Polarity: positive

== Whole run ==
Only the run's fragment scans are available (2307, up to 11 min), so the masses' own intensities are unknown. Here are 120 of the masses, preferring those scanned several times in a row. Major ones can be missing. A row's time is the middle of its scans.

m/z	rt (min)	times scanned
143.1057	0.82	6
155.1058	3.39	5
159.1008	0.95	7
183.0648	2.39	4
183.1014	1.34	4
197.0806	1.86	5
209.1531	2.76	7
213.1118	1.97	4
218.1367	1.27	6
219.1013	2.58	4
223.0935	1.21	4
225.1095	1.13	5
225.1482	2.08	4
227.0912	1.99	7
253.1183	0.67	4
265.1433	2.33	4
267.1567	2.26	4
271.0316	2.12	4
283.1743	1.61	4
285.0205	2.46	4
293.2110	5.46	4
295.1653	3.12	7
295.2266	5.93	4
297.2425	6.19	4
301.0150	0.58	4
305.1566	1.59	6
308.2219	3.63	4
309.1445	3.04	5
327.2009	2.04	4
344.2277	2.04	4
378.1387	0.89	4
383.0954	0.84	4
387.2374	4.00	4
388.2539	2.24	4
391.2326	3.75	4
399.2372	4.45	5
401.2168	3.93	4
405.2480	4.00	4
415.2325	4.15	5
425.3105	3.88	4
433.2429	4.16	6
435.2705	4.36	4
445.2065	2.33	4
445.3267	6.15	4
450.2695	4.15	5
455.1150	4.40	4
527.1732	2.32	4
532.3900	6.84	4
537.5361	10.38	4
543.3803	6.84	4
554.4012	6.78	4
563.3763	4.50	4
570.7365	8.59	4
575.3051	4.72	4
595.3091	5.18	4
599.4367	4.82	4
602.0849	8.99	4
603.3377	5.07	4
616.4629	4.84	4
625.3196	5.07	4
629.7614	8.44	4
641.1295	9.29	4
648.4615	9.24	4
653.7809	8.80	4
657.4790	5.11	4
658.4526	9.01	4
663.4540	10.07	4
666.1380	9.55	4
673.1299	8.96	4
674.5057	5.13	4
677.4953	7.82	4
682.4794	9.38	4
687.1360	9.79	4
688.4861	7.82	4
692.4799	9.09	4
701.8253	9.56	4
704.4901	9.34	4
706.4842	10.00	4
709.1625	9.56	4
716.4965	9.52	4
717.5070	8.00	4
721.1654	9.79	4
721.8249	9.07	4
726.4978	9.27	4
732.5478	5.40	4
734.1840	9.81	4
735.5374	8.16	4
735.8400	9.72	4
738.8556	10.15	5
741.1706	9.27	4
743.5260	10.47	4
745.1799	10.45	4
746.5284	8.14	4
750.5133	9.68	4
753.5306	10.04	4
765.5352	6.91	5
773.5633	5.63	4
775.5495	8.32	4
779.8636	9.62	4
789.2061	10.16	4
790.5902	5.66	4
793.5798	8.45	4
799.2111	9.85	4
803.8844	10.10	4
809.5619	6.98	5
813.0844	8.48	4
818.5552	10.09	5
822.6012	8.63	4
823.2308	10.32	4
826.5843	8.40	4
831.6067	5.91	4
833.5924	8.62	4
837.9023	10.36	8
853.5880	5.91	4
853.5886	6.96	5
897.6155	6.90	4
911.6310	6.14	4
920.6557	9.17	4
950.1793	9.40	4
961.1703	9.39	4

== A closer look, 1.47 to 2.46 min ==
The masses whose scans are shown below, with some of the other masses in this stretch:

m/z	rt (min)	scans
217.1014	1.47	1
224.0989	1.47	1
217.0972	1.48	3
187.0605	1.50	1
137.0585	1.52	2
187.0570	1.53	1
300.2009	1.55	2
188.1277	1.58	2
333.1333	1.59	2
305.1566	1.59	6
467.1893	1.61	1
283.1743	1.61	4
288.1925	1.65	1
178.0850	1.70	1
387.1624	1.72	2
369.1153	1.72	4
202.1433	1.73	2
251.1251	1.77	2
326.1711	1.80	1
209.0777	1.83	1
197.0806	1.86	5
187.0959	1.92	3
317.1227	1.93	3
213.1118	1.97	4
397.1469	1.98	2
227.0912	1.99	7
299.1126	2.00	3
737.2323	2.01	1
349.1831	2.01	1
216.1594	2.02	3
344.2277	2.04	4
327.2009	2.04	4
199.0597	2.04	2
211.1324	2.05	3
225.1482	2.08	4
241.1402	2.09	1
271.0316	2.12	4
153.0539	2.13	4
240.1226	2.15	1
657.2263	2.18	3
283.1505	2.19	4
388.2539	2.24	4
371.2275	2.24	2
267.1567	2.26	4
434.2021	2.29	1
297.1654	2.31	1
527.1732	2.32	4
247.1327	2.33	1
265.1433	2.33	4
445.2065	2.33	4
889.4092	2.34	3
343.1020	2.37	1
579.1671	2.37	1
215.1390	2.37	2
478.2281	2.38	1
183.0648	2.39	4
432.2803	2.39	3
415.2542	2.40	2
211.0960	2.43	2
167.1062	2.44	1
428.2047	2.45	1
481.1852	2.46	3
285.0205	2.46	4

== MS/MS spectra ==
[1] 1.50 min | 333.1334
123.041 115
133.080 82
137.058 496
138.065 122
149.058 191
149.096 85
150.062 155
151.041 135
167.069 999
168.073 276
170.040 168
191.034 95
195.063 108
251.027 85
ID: Composition C18H21O6+; not identified further.

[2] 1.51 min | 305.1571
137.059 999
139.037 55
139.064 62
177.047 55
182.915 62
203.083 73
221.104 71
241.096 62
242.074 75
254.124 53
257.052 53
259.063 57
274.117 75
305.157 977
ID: Tentatively Hexaethylene glycol, OCCOCCOCCOCCOCCOCCO (C12H26O7, [M+Na]+). Another ion of the same compound would help confirm this. Confidence 0.54.
Peaks: 137.059: C8H9O2+; 305.157: C12H26NaO7+ precursor

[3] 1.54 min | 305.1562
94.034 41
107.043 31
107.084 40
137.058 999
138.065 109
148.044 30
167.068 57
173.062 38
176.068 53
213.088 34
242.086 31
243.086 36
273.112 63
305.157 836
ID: Tentative composition C12H26NaO7+. Another ion of the same compound would help confirm this. Confidence 0.70.
Peaks: 137.058: C8H9O2+; 305.157: C12H26NaO7+ precursor

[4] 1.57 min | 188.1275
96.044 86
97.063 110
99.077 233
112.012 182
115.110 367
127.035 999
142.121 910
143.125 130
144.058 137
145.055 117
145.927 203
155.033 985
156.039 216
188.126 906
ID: Composition C9H18NO3+; not identified further. A better scan would help confirm this. Some main peaks are unassigned, so the spectrum may be mixed.

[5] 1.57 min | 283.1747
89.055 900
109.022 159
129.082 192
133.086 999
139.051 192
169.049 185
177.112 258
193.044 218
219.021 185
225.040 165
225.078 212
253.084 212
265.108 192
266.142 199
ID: Appears at about the same time as scan 2, and the two masses fit one molecule, C12H26O7, as [M+Na]+ there and [M+H]+ here. Tentatively Hexaethylene glycol, OCCOCCOCCOCCOCCOCCO (C12H26O7, [M+H]+).

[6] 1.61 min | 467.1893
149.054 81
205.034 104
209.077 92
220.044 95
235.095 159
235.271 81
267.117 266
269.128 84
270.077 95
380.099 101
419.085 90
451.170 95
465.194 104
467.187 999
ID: Tentative composition C21H32NaO10+. Another ion of the same compound would help confirm this.

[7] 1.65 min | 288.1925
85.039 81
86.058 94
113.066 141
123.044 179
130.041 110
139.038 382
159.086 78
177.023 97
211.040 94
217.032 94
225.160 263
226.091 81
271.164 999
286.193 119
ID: C13H26N3O4+; most likely C13H25N3O4 as [M+H]+. No structure assigned. A better scan would help confirm this. Confidence 0.73.
Peaks: 85.039: C3H5N2O+; 123.044: C7H7O2+; 130.041: C9H6O+•; 139.038: C7H7O3+; 225.160: C12H21N2O2+ (CH5NO2 lost); 271.164: C13H23N2O4+ (NH3 lost)

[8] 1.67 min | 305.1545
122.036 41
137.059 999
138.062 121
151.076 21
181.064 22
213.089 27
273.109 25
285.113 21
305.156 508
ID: Ranked ion formulas (unconfirmed): C21H21O2+ 0.41.

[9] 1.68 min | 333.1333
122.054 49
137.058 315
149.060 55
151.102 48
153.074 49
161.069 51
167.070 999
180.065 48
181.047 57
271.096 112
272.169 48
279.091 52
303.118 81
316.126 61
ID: Tentative composition C18H21O6+. Confidence 0.84.
Peaks: 137.058: C8H9O2+ (C10H12O4 lost); 149.060: C9H9O2+ (C9H12O4 lost); 167.070: C9H11O3+ (C9H10O3 lost); 271.096: C16H15O4+ (C2H6O2 lost)

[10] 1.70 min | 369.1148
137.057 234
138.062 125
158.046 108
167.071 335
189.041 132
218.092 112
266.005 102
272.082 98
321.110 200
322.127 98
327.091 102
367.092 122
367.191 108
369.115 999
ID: Tentative composition C15H22NaO9+. A better scan would help confirm this.

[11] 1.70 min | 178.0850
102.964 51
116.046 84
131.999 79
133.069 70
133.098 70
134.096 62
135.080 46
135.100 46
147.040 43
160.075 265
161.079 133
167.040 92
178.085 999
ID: Losses from the precursor: H2O to 160.075, CO2 to 134.096. Low-mass fragments fit 135.080 C9H11O+, 134.096 C9H12N+.

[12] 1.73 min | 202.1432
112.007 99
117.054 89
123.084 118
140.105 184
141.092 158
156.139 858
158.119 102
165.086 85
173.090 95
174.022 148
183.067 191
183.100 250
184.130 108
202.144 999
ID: Tentative composition C10H20NO3+.

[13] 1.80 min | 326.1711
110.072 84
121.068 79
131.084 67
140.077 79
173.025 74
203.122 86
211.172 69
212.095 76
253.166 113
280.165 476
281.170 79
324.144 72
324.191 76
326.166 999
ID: Losses from the precursor: CH2O2 to 280.165.

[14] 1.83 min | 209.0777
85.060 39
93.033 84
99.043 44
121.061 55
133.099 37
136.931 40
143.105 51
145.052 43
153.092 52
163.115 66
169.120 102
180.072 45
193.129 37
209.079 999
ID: Tentative composition C9H14NaO4+. A better scan would help confirm this.

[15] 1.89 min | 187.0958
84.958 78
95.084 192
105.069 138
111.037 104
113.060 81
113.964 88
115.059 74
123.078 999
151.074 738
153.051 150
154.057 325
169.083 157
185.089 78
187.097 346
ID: Composition C9H15O4+; not identified further. A better scan would help confirm this. Some main peaks are unassigned, so the spectrum may be mixed.

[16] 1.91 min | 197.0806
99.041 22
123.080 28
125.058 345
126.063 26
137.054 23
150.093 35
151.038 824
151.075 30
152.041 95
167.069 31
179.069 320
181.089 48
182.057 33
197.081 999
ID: C10H13O4+; most likely C10H12O4 as [M+H]+. No structure assigned. A better scan would help confirm this. Confidence 0.89.
Peaks: 151.038: C8H7O3+ (C2H6O lost); 179.069: C10H11O3+ (H2O lost); 197.081: C10H13O4+ precursor
Possible structures for C10H12O4 [M+H]+ (probability): 0.28 beta-Hydroxypropiovanillone, COc1cc(C(=O)CCO)ccc1O; 0.04 Ethyl vanillate, CCOC(=O)c1ccc(O)c(OC)c1; 0.03 2,4'-dihydroxy-3'-methoxypropiophenone, COc1cc(C(=O)C(C)O)ccc1O; 0.65 not listed

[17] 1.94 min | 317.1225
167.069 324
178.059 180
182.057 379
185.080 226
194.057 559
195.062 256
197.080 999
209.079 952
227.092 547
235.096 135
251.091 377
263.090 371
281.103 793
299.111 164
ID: C14H21O8+; most likely C14H20O8 as [M+H]+. No structure assigned. Confidence 0.99.
Peaks: 167.069: C9H11O3+ (C5H10O5 lost); 182.057: C9H10O4+•; 185.080: C9H13O4+ (C5H8O4 lost); 194.057: C10H10O4+•; 197.080: C10H13O4+ (C4H8O4 lost); 227.092: C11H15O5+ (C3H6O3 lost); 235.096: C13H15O4+; 251.091: C13H15O5+; 263.090: C14H15O5+ (3 H2O lost); 281.103: C14H17O6+ (2 H2O lost); 299.111: C14H19O7+ (H2O lost)

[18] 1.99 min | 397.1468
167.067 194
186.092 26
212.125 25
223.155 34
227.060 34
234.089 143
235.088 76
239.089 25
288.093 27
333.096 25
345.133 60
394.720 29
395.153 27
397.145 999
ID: Tentative composition C17H26NaO9+. A better scan would help confirm this.

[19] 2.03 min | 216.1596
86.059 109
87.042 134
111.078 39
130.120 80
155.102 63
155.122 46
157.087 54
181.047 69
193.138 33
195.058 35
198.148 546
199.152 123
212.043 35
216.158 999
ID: C11H22NO3+; most likely C11H21NO3 as [M+H]+. No structure assigned. Confidence 0.81.
Peaks: 86.059: C4H8NO+ (C7H14O2 lost); 198.148: C11H20NO2+ (H2O lost); 216.158: C11H22NO3+ precursor

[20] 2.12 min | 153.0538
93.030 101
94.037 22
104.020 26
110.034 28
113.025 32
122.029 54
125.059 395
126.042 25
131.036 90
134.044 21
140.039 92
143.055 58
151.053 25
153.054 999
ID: Composition C8H9O3+; not identified further. A better scan would help confirm this.

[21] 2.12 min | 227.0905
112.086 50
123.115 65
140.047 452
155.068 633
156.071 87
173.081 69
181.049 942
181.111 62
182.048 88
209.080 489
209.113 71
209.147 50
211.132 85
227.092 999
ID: C11H15O5+; most likely C11H14O5 as [M+H]+. No structure assigned. Confidence 0.95. Class: Organooxygen compounds.
Peaks: 140.047: C7H8O3+•; 173.081: C8H13O4+ (C3H2O lost); 181.049: C9H9O4+ (C2H6O lost); 209.080: C11H13O4+ (H2O lost); 227.092: C11H15O5+ precursor
Possible structures for C11H14O5 [M+H]+ (probability): 0.33 COc1cc(C(=O)CCO)cc(OC)c1O; 0.15 3-hydroxy-1-(2-hydroxy-4,5-dimethoxyphenyl)propan-1-one, COc1cc(O)c(C(=O)CCO)cc1OC; 0.06 3-hydroxy-1-(3-hydroxy-4,5-dimethoxyphenyl)propan-1-one, COc1cc(C(=O)CCO)cc(O)c1OC; 0.03 3-hydroxy-1-(2-hydroxy-4,6-dimethoxyphenyl)propan-1-one, COc1cc(O)c(C(=O)CCO)c(OC)c1; 0.43 not listed

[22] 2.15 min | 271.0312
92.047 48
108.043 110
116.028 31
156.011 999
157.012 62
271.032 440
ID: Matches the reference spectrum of sulfamethizole. Formula C9H10N4O2S2, ion [M+H]+, structure Cc1nnc(NS(=O)(=O)c2ccc(N)cc2)s1. Belongs to Benzenoids / Benzene and substituted derivatives.
Peaks: 108.043: C4H4N4+•; 156.011: C6H6NO2S+ (piece *S(=O)(=O)c1ccc(N)cc1); 271.032: C9H11N4O2S2+ precursor

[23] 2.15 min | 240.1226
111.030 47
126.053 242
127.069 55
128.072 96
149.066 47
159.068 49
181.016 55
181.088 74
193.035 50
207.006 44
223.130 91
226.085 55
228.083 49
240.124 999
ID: Tentative composition C12H18NO4+. A better scan would help confirm this.

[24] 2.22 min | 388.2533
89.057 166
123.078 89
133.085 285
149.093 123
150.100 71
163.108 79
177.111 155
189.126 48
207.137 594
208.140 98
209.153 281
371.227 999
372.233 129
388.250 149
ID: Tentatively Octaethylene glycol, OCCOCCOCCOCCOCCOCCOCCOCCO (C16H34O9, [M+NH4]+). A better scan would help confirm this. Confidence 0.56.
Peaks: 133.085: C6H13O3+; 189.126: C13H17O+; 207.137: C13H19O2+; 209.153: C13H21O2+; 371.227: C16H35O9+ (NH3 lost); 388.250: C16H38NO9+ precursor
Possible structures for C16H34O9 [M+NH4]+ (probability): 0.56 Octaethylene glycol, OCCOCCOCCOCCOCCOCCOCCOCCO; 0.44 not listed

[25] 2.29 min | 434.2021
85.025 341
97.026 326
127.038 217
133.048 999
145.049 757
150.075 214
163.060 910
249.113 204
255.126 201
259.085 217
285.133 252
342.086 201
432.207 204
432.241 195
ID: Composition C19H32NO10+; not identified further.

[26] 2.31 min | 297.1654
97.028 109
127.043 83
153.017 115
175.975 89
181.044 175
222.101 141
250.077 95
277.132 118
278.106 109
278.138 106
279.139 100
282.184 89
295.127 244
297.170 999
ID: Low-mass fragments fit 97.028 C5H5O2+.

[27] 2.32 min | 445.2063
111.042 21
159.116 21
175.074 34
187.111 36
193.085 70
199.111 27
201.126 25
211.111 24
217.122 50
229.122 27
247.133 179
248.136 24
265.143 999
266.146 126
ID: C21H32O10, [M+H]+, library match (level 2). SMILES CC(C=CC1(O)C2(C)COC1(C)CC(OC1OC(CO)C(O)C(O)C1O)C2)=CC(=O)O Regioisomers cannot be ruled out by MS2. Belongs to Lipids and lipid-like molecules / Prenol lipids.
Peaks: 187.111: C13H15O+; 193.085: C11H13O3+; 199.111: C14H15O+; 211.111: C15H15O+; 217.122: C14H17O2+; 229.122: C15H17O2+; 247.133: C15H19O3+ (C6H14O7 lost); 265.143: C15H21O4+ (C6H12O6 lost)

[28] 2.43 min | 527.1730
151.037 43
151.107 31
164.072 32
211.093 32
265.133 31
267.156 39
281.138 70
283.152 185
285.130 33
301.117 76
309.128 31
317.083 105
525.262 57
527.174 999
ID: Tentative composition C22H32NaO13+. A better scan would help confirm this. Confidence 0.77.
Peaks: 151.037: C6H8NaO3+; 211.093: C9H16NaO4+; 267.156: C13H24NaO4+; 281.138: C15H21O5+; 283.152: C13H24NaO5+; 285.130: C12H22NaO6+; 317.083: C11H18NaO9+; 527.174: C22H32NaO13+ precursor

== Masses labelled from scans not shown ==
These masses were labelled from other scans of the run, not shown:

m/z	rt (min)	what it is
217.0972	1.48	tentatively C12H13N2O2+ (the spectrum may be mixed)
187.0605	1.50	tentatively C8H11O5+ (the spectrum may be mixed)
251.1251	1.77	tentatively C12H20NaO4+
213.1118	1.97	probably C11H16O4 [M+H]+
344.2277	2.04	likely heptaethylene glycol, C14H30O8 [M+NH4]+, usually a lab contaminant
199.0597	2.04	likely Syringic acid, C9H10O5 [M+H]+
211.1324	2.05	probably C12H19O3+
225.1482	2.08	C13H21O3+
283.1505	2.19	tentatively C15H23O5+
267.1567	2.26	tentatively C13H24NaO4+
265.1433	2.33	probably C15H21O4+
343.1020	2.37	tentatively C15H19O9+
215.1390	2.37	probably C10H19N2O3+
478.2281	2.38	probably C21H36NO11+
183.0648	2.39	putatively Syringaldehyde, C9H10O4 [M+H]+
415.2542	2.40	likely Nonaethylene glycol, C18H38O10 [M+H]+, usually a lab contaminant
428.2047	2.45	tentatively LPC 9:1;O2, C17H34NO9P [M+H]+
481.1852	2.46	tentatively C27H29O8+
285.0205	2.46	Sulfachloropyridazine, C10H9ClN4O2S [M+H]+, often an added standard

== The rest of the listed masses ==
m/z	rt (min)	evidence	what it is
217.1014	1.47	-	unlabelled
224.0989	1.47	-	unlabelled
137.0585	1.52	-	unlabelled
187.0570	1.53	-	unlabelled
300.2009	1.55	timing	probably [M+NH4]+ of the molecule that gives 283.1743 (tentatively Hexaethylene glycol), usually a lab contaminant
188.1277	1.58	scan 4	probably C9H18NO3+ (the spectrum may be mixed)
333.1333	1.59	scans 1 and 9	probably C18H21O6+
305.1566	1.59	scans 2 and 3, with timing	probably [M+Na]+ of the molecule that gives 283.1743 (tentatively Hexaethylene glycol), usually a lab contaminant
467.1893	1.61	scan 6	tentatively C21H32NaO10+
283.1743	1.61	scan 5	tentatively Hexaethylene glycol, C12H26O7 [M+H]+, usually a lab contaminant
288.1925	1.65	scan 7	probably C13H25N3O4 [M+H]+
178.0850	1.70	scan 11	unlabelled
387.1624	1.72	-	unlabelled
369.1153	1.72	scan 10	tentatively C15H22NaO9+
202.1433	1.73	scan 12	tentatively C10H20NO3+
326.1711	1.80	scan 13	unlabelled
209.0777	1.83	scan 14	tentatively C9H14NaO4+
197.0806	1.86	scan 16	probably C10H12O4 [M+H]+
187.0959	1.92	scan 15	probably C9H15O4+ (the spectrum may be mixed)
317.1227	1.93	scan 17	probably C14H20O8 [M+H]+
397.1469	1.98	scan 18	tentatively C17H26NaO9+
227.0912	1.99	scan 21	probably C11H14O5 [M+H]+
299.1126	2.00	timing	probably [M+H-H2O]+ of the molecule that gives 317.1227 (C14H20O8)
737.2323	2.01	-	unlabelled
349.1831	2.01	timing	probably [M+Na]+ of the molecule that gives 344.2277 (likely heptaethylene glycol), usually a lab contaminant
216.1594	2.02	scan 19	probably C11H21NO3 [M+H]+
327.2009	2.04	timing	probably [M+H]+ of the molecule that gives 344.2277 (likely heptaethylene glycol), usually a lab contaminant
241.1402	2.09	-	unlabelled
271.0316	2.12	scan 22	putatively sulfamethizole, C9H10N4O2S2 [M+H]+, often an added standard
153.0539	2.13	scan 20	probably C8H9O3+
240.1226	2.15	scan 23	tentatively C12H18NO4+
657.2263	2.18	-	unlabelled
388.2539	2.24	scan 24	tentatively Octaethylene glycol, C16H34O9 [M+NH4]+, usually a lab contaminant
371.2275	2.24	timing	probably [M+H]+ of the molecule that gives 388.2539 (tentatively Octaethylene glycol), usually a lab contaminant
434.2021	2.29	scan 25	probably C19H32NO10+
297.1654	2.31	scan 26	unlabelled
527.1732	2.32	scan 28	tentatively C22H32NaO13+
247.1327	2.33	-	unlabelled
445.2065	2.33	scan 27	putatively CC(C=CC1(O)C2(C)COC1(C)CC(OC1OC(CO)C(O)C(O)C1O)C2)=CC(=O)O or an isomer, C21H32O10 [M+H]+
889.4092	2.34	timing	probably [2M+H]+ of the molecule that gives 445.2065 (C21H32O10)
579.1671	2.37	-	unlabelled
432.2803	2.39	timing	probably [M+NH4]+ of the molecule that gives 415.2542 (likely Nonaethylene glycol), usually a lab contaminant
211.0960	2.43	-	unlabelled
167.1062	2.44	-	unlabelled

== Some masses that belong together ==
- At 1.61 min, 3 masses probably come from one molecule, tentatively Hexaethylene glycol (C12H26O7), usually a lab contaminant: 283.1743 [M+H]+, 305.1566 [M+Na]+ and 300.2009 [M+NH4]+.
- At 1.93 min, 2 masses probably come from one molecule, C14H20O8: 317.1227 [M+H]+ and 299.1126 [M+H-H2O]+.
- At 2.04 min, 3 masses probably come from one molecule, likely heptaethylene glycol (C14H30O8), usually a lab contaminant: 344.2277 [M+NH4]+, 327.2009 [M+H]+ and 349.1831 [M+Na]+.
- At 2.24 min, 2 masses probably come from one molecule, tentatively Octaethylene glycol (C16H34O9), usually a lab contaminant: 388.2539 [M+NH4]+ and 371.2275 [M+H]+.
- At 2.33 min, 2 masses probably come from one molecule, putatively CC(C=CC1(O)C2(C)COC1(C)CC(OC1OC(CO)C(O)C(O)C1O)C2)=CC(=O)O or an isomer (C21H32O10): 445.2065 [M+H]+ and 889.4092 [2M+H]+.
- At 2.40 min, 2 masses probably come from one molecule, likely Nonaethylene glycol (C18H38O10), usually a lab contaminant: 415.2542 [M+H]+ and 432.2803 [M+NH4]+.